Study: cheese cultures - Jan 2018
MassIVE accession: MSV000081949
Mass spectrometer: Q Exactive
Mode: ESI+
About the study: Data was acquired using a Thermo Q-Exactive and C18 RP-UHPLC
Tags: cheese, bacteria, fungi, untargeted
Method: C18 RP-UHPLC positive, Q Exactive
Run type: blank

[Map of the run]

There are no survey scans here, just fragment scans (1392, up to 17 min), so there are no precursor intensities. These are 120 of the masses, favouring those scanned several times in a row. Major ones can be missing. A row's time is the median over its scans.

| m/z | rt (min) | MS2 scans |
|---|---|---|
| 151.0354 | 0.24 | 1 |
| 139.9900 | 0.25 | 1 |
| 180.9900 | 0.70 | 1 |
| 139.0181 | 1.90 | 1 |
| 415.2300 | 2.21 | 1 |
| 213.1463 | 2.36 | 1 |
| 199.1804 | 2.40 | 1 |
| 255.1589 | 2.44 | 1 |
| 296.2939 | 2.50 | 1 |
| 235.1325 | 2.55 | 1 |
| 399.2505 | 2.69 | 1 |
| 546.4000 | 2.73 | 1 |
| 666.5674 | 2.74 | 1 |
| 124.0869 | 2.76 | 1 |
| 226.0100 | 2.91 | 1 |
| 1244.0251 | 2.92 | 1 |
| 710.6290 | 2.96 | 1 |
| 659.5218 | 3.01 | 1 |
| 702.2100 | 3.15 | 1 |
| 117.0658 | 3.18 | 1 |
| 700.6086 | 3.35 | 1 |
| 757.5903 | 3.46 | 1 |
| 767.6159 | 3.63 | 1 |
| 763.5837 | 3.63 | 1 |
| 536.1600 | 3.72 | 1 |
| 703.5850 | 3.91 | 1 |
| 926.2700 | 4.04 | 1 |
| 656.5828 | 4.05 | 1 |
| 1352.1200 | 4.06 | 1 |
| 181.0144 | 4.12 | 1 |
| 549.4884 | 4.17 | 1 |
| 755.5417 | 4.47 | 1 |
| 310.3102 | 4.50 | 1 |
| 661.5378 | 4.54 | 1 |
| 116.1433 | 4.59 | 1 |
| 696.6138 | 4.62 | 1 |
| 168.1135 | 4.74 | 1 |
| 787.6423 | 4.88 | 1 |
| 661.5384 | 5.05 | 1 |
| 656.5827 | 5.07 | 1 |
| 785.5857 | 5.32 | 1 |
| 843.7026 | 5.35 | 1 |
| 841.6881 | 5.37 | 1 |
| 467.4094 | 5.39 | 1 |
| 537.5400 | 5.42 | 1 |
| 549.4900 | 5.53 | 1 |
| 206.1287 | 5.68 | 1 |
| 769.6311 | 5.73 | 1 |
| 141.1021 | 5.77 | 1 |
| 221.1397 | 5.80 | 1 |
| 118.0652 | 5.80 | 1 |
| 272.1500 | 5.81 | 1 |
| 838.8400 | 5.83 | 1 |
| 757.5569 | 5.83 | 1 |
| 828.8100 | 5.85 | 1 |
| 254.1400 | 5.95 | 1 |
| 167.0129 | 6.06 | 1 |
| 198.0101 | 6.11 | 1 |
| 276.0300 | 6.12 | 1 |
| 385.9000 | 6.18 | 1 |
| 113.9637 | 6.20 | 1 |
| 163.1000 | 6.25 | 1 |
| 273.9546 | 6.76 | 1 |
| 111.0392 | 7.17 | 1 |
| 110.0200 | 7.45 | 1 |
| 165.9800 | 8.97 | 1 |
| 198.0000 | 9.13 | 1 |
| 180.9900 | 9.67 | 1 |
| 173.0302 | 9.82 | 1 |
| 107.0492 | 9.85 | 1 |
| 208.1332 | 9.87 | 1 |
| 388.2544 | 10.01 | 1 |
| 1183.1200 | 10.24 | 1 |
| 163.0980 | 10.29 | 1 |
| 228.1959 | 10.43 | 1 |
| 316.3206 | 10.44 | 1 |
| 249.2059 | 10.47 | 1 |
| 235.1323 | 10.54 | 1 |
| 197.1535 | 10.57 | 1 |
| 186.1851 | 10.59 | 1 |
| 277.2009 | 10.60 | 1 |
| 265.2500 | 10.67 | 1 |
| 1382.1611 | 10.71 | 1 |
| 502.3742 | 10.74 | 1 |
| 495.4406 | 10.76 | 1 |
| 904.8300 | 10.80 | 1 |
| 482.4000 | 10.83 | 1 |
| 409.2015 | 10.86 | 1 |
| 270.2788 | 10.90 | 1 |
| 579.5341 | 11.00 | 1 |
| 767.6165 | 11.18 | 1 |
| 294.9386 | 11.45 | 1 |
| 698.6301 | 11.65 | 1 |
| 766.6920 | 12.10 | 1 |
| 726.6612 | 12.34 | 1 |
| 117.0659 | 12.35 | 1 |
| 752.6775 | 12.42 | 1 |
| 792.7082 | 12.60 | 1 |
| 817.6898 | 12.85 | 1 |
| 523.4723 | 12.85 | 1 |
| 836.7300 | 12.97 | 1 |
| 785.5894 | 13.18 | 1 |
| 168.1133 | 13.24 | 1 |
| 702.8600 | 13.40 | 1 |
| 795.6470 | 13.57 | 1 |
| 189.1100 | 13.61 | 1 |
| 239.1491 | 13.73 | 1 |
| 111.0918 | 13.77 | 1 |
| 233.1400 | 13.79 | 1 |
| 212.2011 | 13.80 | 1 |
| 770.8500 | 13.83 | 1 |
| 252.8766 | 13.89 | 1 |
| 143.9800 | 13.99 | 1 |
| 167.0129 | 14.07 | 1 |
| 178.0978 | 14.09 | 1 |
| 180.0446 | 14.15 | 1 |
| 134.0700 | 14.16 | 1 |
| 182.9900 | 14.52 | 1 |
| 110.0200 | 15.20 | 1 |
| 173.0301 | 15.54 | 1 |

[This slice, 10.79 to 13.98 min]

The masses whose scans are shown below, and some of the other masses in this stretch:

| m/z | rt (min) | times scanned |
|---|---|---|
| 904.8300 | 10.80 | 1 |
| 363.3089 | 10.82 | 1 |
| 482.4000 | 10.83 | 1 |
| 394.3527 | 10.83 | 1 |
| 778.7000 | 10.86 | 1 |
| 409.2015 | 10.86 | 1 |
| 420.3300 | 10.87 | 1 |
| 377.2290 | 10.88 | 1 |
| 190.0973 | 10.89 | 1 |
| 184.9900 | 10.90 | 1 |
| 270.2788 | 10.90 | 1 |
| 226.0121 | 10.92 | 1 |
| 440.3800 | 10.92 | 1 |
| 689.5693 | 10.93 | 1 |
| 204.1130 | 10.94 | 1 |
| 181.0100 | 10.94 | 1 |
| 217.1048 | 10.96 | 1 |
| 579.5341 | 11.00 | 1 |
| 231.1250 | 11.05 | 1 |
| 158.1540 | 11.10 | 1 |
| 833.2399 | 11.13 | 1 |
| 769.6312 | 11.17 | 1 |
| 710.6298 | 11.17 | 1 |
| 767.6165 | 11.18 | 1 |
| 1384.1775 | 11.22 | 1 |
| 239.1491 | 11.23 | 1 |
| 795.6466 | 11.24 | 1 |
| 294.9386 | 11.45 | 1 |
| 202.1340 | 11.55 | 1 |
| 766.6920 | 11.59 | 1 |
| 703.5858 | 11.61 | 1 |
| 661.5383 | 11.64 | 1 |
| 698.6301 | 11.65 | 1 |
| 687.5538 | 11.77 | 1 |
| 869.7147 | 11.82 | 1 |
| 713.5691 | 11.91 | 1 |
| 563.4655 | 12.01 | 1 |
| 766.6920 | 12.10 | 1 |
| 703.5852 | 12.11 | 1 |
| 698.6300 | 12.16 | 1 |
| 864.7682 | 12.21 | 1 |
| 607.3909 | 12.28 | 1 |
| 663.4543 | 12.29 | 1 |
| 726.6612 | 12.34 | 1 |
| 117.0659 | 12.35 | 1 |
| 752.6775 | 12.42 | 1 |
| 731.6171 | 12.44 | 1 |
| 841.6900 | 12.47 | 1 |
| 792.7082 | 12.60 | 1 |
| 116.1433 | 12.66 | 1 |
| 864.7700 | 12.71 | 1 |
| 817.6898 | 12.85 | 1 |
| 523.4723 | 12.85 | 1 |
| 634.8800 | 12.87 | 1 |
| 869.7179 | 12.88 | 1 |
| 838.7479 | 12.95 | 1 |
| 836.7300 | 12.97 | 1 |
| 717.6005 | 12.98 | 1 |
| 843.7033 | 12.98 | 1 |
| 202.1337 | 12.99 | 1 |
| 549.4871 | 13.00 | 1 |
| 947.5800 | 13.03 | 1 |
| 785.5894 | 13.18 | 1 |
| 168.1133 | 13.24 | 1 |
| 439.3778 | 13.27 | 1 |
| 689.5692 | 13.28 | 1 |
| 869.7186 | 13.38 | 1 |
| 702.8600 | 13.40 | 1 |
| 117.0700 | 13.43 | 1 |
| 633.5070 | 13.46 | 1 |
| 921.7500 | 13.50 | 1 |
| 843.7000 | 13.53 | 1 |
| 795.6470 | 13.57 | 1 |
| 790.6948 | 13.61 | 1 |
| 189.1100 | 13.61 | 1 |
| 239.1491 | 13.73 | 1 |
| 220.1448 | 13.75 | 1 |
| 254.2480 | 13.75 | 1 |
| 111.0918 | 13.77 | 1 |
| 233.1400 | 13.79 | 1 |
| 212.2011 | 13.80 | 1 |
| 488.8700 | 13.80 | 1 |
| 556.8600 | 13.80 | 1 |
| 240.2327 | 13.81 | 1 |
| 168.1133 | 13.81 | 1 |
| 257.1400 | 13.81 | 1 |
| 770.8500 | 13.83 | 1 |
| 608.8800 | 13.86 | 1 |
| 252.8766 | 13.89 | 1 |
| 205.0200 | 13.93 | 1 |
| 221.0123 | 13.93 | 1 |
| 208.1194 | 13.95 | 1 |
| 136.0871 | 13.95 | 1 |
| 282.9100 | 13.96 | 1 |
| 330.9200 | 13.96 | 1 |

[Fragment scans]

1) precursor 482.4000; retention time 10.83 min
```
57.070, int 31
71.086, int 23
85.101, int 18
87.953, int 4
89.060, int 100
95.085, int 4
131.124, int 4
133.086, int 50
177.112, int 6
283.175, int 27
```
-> Low-mass fragments fit 133.086 C6H13O3+, 89.060 C4H9O2+, 85.101 C6H13+, 71.086 C5H11+, 57.070 C4H9+. Commonly read as 133.086 (polyethylene glycol unit), 89.060 (polyethylene glycol unit), though other structures fit.

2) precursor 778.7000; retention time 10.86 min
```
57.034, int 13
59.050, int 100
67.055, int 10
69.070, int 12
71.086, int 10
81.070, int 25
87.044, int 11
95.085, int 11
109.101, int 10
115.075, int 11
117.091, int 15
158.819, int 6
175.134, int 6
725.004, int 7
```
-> Low-mass fragments fit 117.091 C6H13O2+, 115.075 C6H11O2+, 109.101 C8H13+, 95.085 C7H11+, 87.044 C4H7O2+, 81.070 C6H9+, 71.086 C5H11+, 69.070 C5H9+, 67.055 C5H7+, 59.050 C3H7O+, 57.034 C3H5O+.

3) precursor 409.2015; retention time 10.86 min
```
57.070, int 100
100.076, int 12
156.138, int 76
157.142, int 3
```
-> Tentatively S-(dibutylcarbamoyldisulfanyl) N,N-dibutylcarbamothioate, CCCCN(CCCC)C(=O)SSSC(=O)N(CCCC)CCCC or a related isomer (C18H36N2O2S3, [M+H]+). Estimated probability 0.52.
Peak assignments: 156.138 C9H18NO+; 100.076 C5H10NO+; 57.070 C4H9+
Possible structures for C18H36N2O2S3 [M+H]+ (probability): S-(dibutylcarbamoyldisulfanyl) N,N-dibutylcarbamothioate, CCCCN(CCCC)C(=O)SSSC(=O)N(CCCC)CCCC, p=42%; other, p=58%

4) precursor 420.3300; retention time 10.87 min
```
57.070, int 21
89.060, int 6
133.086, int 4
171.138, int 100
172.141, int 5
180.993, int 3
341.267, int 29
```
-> [M+NH4]+ of C22H42O6; probably Triethylene glycol bis(2-ethylhexanoate), CCCCC(CC)C(=O)OCCOCCOCCOC(=O)C(CC)CCCC or a near isomer. Estimated probability 0.81.
Peak assignments: 341.267 C20H37O4+; 171.138 C10H19O2+; 57.070 C4H9+
Possible structures for C22H42O6 [M+NH4]+ (probability): Triethylene glycol bis(2-ethylhexanoate), CCCCC(CC)C(=O)OCCOCCOCCOC(=O)C(CC)CCCC, p=42%; other, p=58%

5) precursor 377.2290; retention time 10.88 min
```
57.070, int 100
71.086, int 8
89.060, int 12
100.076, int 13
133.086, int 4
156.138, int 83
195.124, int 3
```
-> Formula candidates: C17H33N2O7+ 0.51. Assuming C17H33N2O7+: fragment formulas: 156.138 C9H18NO+, 133.086 C6H13O3+, 100.076 C5H10NO+, 89.060 C4H9O2+, 71.086 C5H11+, 57.070 C4H9+.

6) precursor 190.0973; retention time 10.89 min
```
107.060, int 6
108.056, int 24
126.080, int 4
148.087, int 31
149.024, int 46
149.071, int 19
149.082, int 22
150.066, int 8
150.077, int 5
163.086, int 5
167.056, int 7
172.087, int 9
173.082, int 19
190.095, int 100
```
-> Neutral losses: H2O to 172.087, HCN to 163.086, C2H2O to 148.087. Low-mass fragments fit 148.087 C8H10N3+, 108.056 C5H6N3+, 107.060 C6H7N2+.

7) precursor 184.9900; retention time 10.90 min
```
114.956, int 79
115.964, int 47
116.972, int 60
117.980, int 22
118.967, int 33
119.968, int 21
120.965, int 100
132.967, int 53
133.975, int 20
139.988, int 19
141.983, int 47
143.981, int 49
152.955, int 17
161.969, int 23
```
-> Likely inorganic or metal-containing ion. Estimated probability 0.80.

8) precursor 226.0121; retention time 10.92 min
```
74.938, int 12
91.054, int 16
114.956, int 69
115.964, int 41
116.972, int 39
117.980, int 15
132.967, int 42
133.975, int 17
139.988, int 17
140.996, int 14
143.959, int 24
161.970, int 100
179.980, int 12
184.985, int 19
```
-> Likely inorganic or metal-containing ion. Estimated probability 0.80.

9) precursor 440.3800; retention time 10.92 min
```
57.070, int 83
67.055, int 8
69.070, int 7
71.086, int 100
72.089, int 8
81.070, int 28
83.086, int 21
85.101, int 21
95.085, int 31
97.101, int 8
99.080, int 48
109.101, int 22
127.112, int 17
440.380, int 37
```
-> Low-mass fragments fit 127.112 C8H15O+, 109.101 C8H13+, 99.080 C6H11O+, 97.101 C7H13+, 95.085 C7H11+, 85.101 C6H13+, 83.086 C6H11+, 81.070 C6H9+, 71.086 C5H11+, 69.070 C5H9+, 67.055 C5H7+, 57.070 C4H9+.

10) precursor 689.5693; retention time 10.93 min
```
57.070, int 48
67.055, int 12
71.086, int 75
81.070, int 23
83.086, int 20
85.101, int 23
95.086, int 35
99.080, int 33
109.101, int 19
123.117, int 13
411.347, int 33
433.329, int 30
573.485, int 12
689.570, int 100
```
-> Best ion formula, uncertain: C41H78NaO6+.
Peak assignments: 689.570 C41H78NaO6+ (precursor); 573.485 C35H66NaO4+ (loss of C6H12O2); 433.329 C25H46NaO4+; 411.347 C25H47O4+; 123.117 C9H15+; 109.101 C8H13+; 99.080 C6H11O+; 95.086 C7H11+; 85.101 C6H13+; 83.086 C6H11+; 81.070 C6H9+; 71.086 C5H11+; 67.055 C5H7+; 57.070 C4H9+

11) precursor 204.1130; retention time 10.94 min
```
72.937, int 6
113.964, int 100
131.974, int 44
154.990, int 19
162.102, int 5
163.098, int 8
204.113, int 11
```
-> Best ion formula, uncertain: C11H14N3O+. This spectrum alone may not be enough to confirm it. Much of the strong signal is not assigned to this ion.

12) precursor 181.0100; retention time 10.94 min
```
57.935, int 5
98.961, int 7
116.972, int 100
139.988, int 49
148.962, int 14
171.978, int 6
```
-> Likely inorganic or metal-containing ion. Estimated probability 0.80.

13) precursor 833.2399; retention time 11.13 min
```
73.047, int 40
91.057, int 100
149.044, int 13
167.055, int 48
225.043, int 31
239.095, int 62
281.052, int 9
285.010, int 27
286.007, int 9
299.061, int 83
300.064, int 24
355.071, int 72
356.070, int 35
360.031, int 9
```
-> Likely siloxane background ion. Estimated probability 0.95.

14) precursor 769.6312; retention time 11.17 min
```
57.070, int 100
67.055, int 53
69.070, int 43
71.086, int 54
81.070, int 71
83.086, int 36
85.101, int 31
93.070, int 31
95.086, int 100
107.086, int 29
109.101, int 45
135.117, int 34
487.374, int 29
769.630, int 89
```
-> Ion C47H86NaO6+, likely [M+Na]+ of C47H86O6; structure open. Estimated probability 0.86. Class: Glycerolipids.
Peak assignments: 769.630 C47H86NaO6+ (precursor); 487.374 C29H52NaO4+; 135.117 C10H15+; 109.101 C8H13+; 107.086 C8H11+; 95.086 C7H11+; 93.070 C7H9+; 85.101 C6H13+; 83.086 C6H11+; 81.070 C6H9+; 71.086 C5H11+; 69.070 C5H9+; 67.055 C5H7+; 57.070 C4H9+

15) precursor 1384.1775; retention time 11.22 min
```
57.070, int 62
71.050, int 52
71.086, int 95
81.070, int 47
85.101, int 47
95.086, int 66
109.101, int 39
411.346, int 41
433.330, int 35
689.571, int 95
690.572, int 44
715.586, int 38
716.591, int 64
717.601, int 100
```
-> The ion is C84H160NaO12+. Estimated probability 0.94. Class: Glycerolipids. Another ion of the same compound would help confirm this.
Peak assignments: 109.101 C8H13+; 95.086 C7H11+; 85.101 C6H13+; 81.070 C6H9+; 71.086 C5H11+; 71.050 C4H7O+; 57.070 C4H9+

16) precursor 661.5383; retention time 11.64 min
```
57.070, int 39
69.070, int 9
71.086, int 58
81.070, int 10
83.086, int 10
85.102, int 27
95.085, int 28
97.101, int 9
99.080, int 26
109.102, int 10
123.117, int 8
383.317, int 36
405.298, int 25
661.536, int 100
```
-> Ion C39H74NaO6+, likely [M+Na]+ of C39H74O6; structure open. Estimated probability 0.92. Class: Glycerolipids.
Peak assignments: 661.536 C39H74NaO6+ (precursor); 405.298 C23H42NaO4+; 383.317 C23H43O4+; 123.117 C9H15+; 109.102 C8H13+; 99.080 C6H11O+; 97.101 C7H13+; 95.085 C7H11+; 85.102 C6H13+; 83.086 C6H11+; 81.070 C6H9+; 71.086 C5H11+; 69.070 C5H9+; 57.070 C4H9+

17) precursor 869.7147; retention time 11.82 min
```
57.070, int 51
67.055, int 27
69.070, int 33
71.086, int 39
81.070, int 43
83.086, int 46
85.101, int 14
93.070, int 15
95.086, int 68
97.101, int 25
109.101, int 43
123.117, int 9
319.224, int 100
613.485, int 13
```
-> Best ion formula, uncertain: C53H98NaO7+.
Peak assignments: 319.224 C18H32NaO3+; 123.117 C9H15+; 109.101 C8H13+; 97.101 C7H13+; 95.086 C7H11+; 93.070 C7H9+; 85.101 C6H13+; 83.086 C6H11+; 81.070 C6H9+; 71.086 C5H11+; 69.070 C5H9+; 67.055 C5H7+; 57.070 C4H9+

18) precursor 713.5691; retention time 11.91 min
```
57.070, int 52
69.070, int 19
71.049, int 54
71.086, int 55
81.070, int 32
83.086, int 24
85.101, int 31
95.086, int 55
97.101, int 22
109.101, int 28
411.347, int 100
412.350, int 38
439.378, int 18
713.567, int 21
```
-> Ion C43H78NaO6+, likely [M+Na]+ of C43H78O6; structure open. Estimated probability 0.90.
Peak assignments: 713.567 C43H78NaO6+ (precursor); 439.378 C27H51O4+; 411.347 C25H47O4+; 109.101 C8H13+; 97.101 C7H13+; 95.086 C7H11+; 85.101 C6H13+; 83.086 C6H11+; 81.070 C6H9+; 71.086 C5H11+; 71.049 C4H7O+; 69.070 C5H9+; 57.070 C4H9+

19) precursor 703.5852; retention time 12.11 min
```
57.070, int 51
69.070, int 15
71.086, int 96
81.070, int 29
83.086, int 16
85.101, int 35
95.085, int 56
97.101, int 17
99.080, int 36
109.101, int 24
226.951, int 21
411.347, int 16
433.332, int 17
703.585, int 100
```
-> Best ion formula, uncertain: C42H80NaO6+.
Peak assignments: 703.585 C42H80NaO6+ (precursor); 411.347 C25H47O4+; 109.101 C8H13+; 99.080 C6H11O+; 97.101 C7H13+; 95.085 C7H11+; 85.101 C6H13+; 83.086 C6H11+; 81.070 C6H9+; 71.086 C5H11+; 69.070 C5H9+; 57.070 C4H9+

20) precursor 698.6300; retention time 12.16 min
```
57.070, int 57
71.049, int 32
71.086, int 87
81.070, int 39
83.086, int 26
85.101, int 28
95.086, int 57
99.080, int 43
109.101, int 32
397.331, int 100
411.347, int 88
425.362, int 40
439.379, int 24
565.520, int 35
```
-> Level 3: TG 39:0 | C42H80O6 | [M+NH4]+.
Peak assignments: 565.520 C36H69O4+ (loss of C6H15NO2); 439.379 C27H51O4+; 425.362 C26H49O4+; 411.347 C25H47O4+; 397.331 C24H45O4+; 109.101 C8H13+; 99.080 C6H11O+; 95.086 C7H11+; 85.101 C6H13+; 83.086 C6H11+; 81.070 C6H9+; 71.086 C5H11+; 71.049 C4H7O+; 57.070 C4H9+

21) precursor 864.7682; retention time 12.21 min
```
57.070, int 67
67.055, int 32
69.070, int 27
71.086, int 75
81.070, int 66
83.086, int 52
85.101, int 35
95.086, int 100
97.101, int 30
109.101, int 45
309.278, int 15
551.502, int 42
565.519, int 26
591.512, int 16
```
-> Ion C53H102NO7+, likely [M+NH4]+ of C53H98O7; structure open. Estimated probability 0.97.
Peak assignments: 565.519 C36H69O4+; 551.502 C35H67O4+; 309.278 C20H37O2+; 109.101 C8H13+; 97.101 C7H13+; 95.086 C7H11+; 85.101 C6H13+; 83.086 C6H11+; 81.070 C6H9+; 71.086 C5H11+; 69.070 C5H9+; 67.055 C5H7+; 57.070 C4H9+

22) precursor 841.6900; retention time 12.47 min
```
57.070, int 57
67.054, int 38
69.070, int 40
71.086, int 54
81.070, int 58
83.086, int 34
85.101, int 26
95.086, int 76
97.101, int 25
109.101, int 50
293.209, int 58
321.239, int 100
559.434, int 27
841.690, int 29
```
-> Low-mass fragments fit 109.101 C8H13+, 97.101 C7H13+, 95.086 C7H11+, 85.101 C6H13+, 83.086 C6H11+, 81.070 C6H9+, 71.086 C5H11+, 69.070 C5H9+, 67.054 C5H7+, 57.070 C4H9+.

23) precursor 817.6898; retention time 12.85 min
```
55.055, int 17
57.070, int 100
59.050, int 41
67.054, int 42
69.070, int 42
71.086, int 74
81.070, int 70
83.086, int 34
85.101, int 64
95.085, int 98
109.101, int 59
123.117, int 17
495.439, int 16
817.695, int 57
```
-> Low-mass fragments fit 123.117 C9H15+, 109.101 C8H13+, 95.085 C7H11+, 85.101 C6H13+, 83.086 C6H11+, 81.070 C6H9+, 71.086 C5H11+, 69.070 C5H9+, 67.054 C5H7+, 59.050 C3H7O+, 57.070 C4H9+, 55.055 C4H7+.

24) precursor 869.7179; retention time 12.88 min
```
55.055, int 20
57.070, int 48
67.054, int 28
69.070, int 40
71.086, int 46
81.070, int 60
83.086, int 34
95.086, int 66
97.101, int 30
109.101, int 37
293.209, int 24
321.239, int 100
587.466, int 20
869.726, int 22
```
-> Ion C53H98NaO7+, likely [M+Na]+ of C53H98O7; structure open. Estimated probability 0.82.
Peak assignments: 869.726 C53H98NaO7+ (precursor); 321.239 C18H34NaO3+; 293.209 C16H30NaO3+; 109.101 C8H13+; 97.101 C7H13+; 95.086 C7H11+; 83.086 C6H11+; 81.070 C6H9+; 71.086 C5H11+; 69.070 C5H9+; 67.054 C5H7+; 57.070 C4H9+; 55.055 C4H7+

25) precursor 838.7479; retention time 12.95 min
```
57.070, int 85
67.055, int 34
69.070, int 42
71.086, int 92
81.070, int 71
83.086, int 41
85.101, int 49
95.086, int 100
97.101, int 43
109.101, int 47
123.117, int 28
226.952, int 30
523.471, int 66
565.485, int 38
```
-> Ion C51H100NO7+, likely [M+NH4]+ of C51H96O7; structure open. Estimated probability 0.75.
Peak assignments: 565.485 C35H65O5+; 523.471 C33H63O4+; 123.117 C9H15+; 109.101 C8H13+; 97.101 C7H13+; 95.086 C7H11+; 85.101 C6H13+; 83.086 C6H11+; 81.070 C6H9+; 71.086 C5H11+; 69.070 C5H9+; 67.055 C5H7+; 57.070 C4H9+

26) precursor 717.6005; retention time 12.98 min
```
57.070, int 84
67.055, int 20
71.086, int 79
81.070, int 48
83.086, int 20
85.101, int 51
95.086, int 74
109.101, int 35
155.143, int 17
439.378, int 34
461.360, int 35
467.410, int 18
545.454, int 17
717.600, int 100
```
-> Ion C43H82NaO6+, likely [M+Na]+ of C43H82O6; structure open. Estimated probability 0.94.
Peak assignments: 717.600 C43H82NaO6+ (precursor); 545.454 C33H62NaO4+ (loss of C10H20O2); 467.410 C29H55O4+; 461.360 C27H50NaO4+; 155.143 C10H19O+; 109.101 C8H13+; 95.086 C7H11+; 85.101 C6H13+; 83.086 C6H11+; 81.070 C6H9+; 71.086 C5H11+; 67.055 C5H7+; 57.070 C4H9+

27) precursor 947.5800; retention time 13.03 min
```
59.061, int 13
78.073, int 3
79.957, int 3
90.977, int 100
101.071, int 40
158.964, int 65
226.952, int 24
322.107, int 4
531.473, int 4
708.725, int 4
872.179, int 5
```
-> Low-mass fragments fit 101.071 C4H9N2O+, 59.061 C2H7N2+.

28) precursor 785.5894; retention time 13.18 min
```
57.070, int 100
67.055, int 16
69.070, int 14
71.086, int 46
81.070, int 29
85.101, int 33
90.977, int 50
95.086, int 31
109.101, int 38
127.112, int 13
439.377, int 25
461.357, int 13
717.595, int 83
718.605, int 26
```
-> Low-mass fragments fit 109.101 C8H13+, 95.086 C7H11+, 85.101 C6H13+, 81.070 C6H9+, 71.086 C5H11+, 69.070 C5H9+, 67.055 C5H7+, 57.070 C4H9+.

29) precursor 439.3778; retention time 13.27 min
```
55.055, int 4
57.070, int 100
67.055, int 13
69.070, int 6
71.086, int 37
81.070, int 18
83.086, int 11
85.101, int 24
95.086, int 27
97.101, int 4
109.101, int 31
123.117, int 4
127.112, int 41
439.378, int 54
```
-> Best ion formula, uncertain: C27H51O4+.
Peak assignments: 439.378 C27H51O4+ (precursor); 127.112 C8H15O+; 123.117 C9H15+; 109.101 C8H13+; 95.086 C7H11+; 85.101 C6H13+; 83.086 C6H11+; 81.070 C6H9+; 71.086 C5H11+; 69.070 C5H9+; 67.055 C5H7+; 57.070 C4H9+

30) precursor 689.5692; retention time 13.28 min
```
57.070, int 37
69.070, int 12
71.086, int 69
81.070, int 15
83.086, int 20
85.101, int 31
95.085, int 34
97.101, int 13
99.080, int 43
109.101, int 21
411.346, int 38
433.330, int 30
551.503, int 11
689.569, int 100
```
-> Ion C41H78NaO6+, likely [M+Na]+ of C41H78O6; structure open. Estimated probability 0.95.
Peak assignments: 689.569 C41H78NaO6+ (precursor); 433.330 C25H46NaO4+; 109.101 C8H13+; 99.080 C6H11O+; 97.101 C7H13+; 95.085 C7H11+; 85.101 C6H13+; 83.086 C6H11+; 81.070 C6H9+; 71.086 C5H11+; 69.070 C5H9+; 57.070 C4H9+

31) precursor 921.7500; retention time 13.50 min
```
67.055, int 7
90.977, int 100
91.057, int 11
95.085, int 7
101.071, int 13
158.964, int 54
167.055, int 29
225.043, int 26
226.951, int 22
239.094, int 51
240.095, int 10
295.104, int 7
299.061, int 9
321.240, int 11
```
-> Low-mass fragments fit 101.071 C4H9N2O+, 95.085 C7H11+, 67.055 C5H7+.

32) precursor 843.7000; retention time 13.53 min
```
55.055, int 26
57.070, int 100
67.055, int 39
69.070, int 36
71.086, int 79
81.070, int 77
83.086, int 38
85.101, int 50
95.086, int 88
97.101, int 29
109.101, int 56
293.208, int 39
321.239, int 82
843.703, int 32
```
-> Best ion formula, uncertain: C51H96NaO7+.
Peak assignments: 843.703 C51H96NaO7+ (precursor); 321.239 C18H34NaO3+; 293.208 C16H30NaO3+; 109.101 C8H13+; 97.101 C7H13+; 95.086 C7H11+; 85.101 C6H13+; 83.086 C6H11+; 81.070 C6H9+; 71.086 C5H11+; 69.070 C5H9+; 67.055 C5H7+; 57.070 C4H9+; 55.055 C4H7+

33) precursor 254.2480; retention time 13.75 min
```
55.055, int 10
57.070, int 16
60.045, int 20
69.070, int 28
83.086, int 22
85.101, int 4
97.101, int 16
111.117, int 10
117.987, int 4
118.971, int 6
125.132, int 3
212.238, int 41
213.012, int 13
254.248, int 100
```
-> Ion C16H32NO+, likely [M+H]+ of C16H31NO; structure open. Estimated probability 0.80.
Peak assignments: 254.248 C16H32NO+ (precursor); 212.238 C14H30N+ (loss of C2H2O); 125.132 C9H17+ (loss of C7H15NO); 111.117 C8H15+ (loss of C8H17NO); 97.101 C7H13+ (loss of C9H19NO); 85.101 C6H13+ (loss of C10H19NO); 83.086 C6H11+ (loss of C10H21NO); 69.070 C5H9+ (loss of C11H23NO); 60.045 C2H6NO+ (loss of C14H26); 57.070 C4H9+ (loss of C12H23NO); 55.055 C4H7+ (loss of C12H25NO)

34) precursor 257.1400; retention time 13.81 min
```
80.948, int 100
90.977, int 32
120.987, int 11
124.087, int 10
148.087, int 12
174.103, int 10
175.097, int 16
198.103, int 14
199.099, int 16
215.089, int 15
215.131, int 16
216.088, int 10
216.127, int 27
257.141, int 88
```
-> Unassigned.

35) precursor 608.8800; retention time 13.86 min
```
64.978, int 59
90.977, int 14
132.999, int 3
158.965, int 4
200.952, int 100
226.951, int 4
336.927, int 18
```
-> Likely inorganic or metal-containing ion. Estimated probability 0.80.

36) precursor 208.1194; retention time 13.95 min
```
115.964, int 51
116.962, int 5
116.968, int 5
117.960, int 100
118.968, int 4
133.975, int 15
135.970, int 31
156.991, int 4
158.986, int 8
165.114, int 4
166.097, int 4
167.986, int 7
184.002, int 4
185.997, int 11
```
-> Best ion formula, uncertain: C9H14N5O+. Another ion of the same compound would help confirm this. Much of the strong signal is not assigned to this ion.

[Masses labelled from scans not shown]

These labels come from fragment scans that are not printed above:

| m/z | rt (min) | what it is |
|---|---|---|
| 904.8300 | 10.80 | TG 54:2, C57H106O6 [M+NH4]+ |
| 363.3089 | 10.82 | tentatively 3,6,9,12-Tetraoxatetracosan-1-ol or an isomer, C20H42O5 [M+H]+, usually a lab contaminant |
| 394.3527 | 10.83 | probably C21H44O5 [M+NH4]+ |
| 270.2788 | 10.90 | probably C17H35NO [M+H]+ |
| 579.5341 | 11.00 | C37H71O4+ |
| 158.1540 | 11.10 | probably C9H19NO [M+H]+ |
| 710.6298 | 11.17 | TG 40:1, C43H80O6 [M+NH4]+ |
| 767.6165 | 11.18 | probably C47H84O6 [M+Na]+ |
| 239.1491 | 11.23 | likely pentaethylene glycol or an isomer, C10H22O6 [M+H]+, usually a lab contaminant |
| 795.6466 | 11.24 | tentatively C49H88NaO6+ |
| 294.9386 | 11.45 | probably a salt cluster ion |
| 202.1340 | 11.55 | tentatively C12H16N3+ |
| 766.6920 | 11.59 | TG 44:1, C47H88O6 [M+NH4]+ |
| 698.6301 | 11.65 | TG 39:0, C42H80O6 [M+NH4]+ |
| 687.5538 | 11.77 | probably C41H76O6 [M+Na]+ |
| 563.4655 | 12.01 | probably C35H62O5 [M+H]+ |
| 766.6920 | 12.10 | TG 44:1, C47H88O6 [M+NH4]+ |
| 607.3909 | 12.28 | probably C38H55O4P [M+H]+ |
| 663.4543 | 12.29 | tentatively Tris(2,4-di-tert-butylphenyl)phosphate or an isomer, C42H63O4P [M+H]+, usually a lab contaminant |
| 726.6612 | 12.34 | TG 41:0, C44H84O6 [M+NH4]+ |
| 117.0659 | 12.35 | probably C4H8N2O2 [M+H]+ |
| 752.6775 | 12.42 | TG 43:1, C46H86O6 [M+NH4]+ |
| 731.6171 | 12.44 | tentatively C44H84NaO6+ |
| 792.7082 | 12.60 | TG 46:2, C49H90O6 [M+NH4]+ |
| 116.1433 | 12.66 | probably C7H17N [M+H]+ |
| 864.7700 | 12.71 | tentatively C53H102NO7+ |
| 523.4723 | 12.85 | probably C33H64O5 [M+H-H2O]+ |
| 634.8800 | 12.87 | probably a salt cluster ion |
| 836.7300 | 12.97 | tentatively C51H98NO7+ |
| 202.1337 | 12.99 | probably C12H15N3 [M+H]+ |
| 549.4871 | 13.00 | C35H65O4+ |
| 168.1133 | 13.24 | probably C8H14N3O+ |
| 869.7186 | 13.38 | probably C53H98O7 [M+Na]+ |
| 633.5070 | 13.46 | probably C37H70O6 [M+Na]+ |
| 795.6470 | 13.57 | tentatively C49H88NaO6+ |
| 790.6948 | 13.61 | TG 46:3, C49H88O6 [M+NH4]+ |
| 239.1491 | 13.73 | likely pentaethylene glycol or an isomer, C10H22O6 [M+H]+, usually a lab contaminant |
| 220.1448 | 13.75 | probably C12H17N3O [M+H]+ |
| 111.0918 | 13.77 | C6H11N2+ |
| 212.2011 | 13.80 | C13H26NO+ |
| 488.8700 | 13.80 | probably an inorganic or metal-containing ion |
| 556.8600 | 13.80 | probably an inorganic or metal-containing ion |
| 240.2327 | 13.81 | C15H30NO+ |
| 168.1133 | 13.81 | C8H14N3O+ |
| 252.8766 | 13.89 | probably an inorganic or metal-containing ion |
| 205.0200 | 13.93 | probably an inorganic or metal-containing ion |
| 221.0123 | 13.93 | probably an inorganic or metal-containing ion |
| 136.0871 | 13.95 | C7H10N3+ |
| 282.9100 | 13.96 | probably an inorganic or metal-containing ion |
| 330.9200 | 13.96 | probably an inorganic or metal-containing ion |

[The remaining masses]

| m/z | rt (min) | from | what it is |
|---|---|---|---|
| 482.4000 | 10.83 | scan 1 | unknown |
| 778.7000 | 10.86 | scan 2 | unknown |
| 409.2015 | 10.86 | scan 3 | tentatively S-(dibutylcarbamoyldisulfanyl) N,N-dibutylcarbamothioate or an isomer, C18H36N2O2S3 [M+H]+, usually a lab contaminant |
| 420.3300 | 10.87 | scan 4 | likely Triethylene glycol bis(2-ethylhexanoate) or an isomer, C22H42O6 [M+NH4]+, usually a lab contaminant |
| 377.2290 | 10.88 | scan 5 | unknown |
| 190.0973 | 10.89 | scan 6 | unknown |
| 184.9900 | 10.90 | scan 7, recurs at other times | probably an inorganic or metal-containing ion (perhaps background, or a peak's tail) |
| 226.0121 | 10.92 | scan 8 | probably an inorganic or metal-containing ion |
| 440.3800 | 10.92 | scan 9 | unknown |
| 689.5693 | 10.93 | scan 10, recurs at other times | tentatively C41H78NaO6+ (perhaps background, or a peak's tail) |
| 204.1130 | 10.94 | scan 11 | tentatively C11H14N3O+ (the spectrum may be mixed) |
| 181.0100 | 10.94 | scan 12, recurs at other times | probably an inorganic or metal-containing ion (perhaps background, or a peak's tail) |
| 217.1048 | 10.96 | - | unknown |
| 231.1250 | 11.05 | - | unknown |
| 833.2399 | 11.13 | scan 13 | probably a siloxane background ion |
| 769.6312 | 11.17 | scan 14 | probably C47H86O6 [M+Na]+ |
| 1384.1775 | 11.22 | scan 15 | probably C84H160NaO12+ |
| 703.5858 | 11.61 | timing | probably [M+Na]+ of the molecule that gives 698.6301 (TG 39:0) |
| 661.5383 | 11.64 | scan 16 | probably C39H74O6 [M+Na]+ |
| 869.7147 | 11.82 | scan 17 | tentatively C53H98NaO7+ |
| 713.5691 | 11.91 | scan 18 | probably C43H78O6 [M+Na]+ |
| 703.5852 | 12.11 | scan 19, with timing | probably [M+Na]+ of the molecule that gives 698.6300 (TG 39:0) |
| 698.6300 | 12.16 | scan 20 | TG 39:0, C42H80O6 [M+NH4]+ |
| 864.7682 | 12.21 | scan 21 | probably C53H98O7 [M+NH4]+ |
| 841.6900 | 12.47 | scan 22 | unknown |
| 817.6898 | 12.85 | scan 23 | unknown |
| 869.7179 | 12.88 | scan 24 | probably C53H98O7 [M+Na]+ |
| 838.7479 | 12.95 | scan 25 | probably C51H96O7 [M+NH4]+ |
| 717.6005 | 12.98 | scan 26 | probably C43H82O6 [M+Na]+ |
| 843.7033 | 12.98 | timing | probably [M+Na]+ of the molecule that gives 838.7479 (C51H96O7) |
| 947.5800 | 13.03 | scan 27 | unknown |
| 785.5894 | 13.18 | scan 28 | unknown |
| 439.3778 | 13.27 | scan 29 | tentatively C27H51O4+ |
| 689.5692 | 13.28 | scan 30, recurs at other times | probably C41H78O6 [M+Na]+ (perhaps background, or a peak's tail) |
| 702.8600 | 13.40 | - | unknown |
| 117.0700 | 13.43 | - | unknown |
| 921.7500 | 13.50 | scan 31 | unknown |
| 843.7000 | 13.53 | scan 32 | tentatively C51H96NaO7+ |
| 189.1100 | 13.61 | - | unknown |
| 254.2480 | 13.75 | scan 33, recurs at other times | probably C16H31NO [M+H]+ (perhaps background, or a peak's tail) |
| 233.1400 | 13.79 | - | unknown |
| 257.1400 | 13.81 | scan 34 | unknown |
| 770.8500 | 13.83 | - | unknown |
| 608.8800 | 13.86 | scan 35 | probably an inorganic or metal-containing ion |
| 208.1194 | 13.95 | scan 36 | tentatively C9H14N5O+ (the spectrum may be mixed) |

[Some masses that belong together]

- At 11.65 min, 2 masses probably come from one molecule, TG 39:0 (C42H80O6): 698.6301 [M+NH4]+ and 703.5858 [M+Na]+.
- At 12.16 min, 2 masses probably come from one molecule, TG 39:0 (C42H80O6): 698.6300 [M+NH4]+ and 703.5852 [M+Na]+.
- At 12.95 min, 2 masses probably come from one molecule, C51H96O7: 838.7479 [M+NH4]+ and 843.7033 [M+Na]+.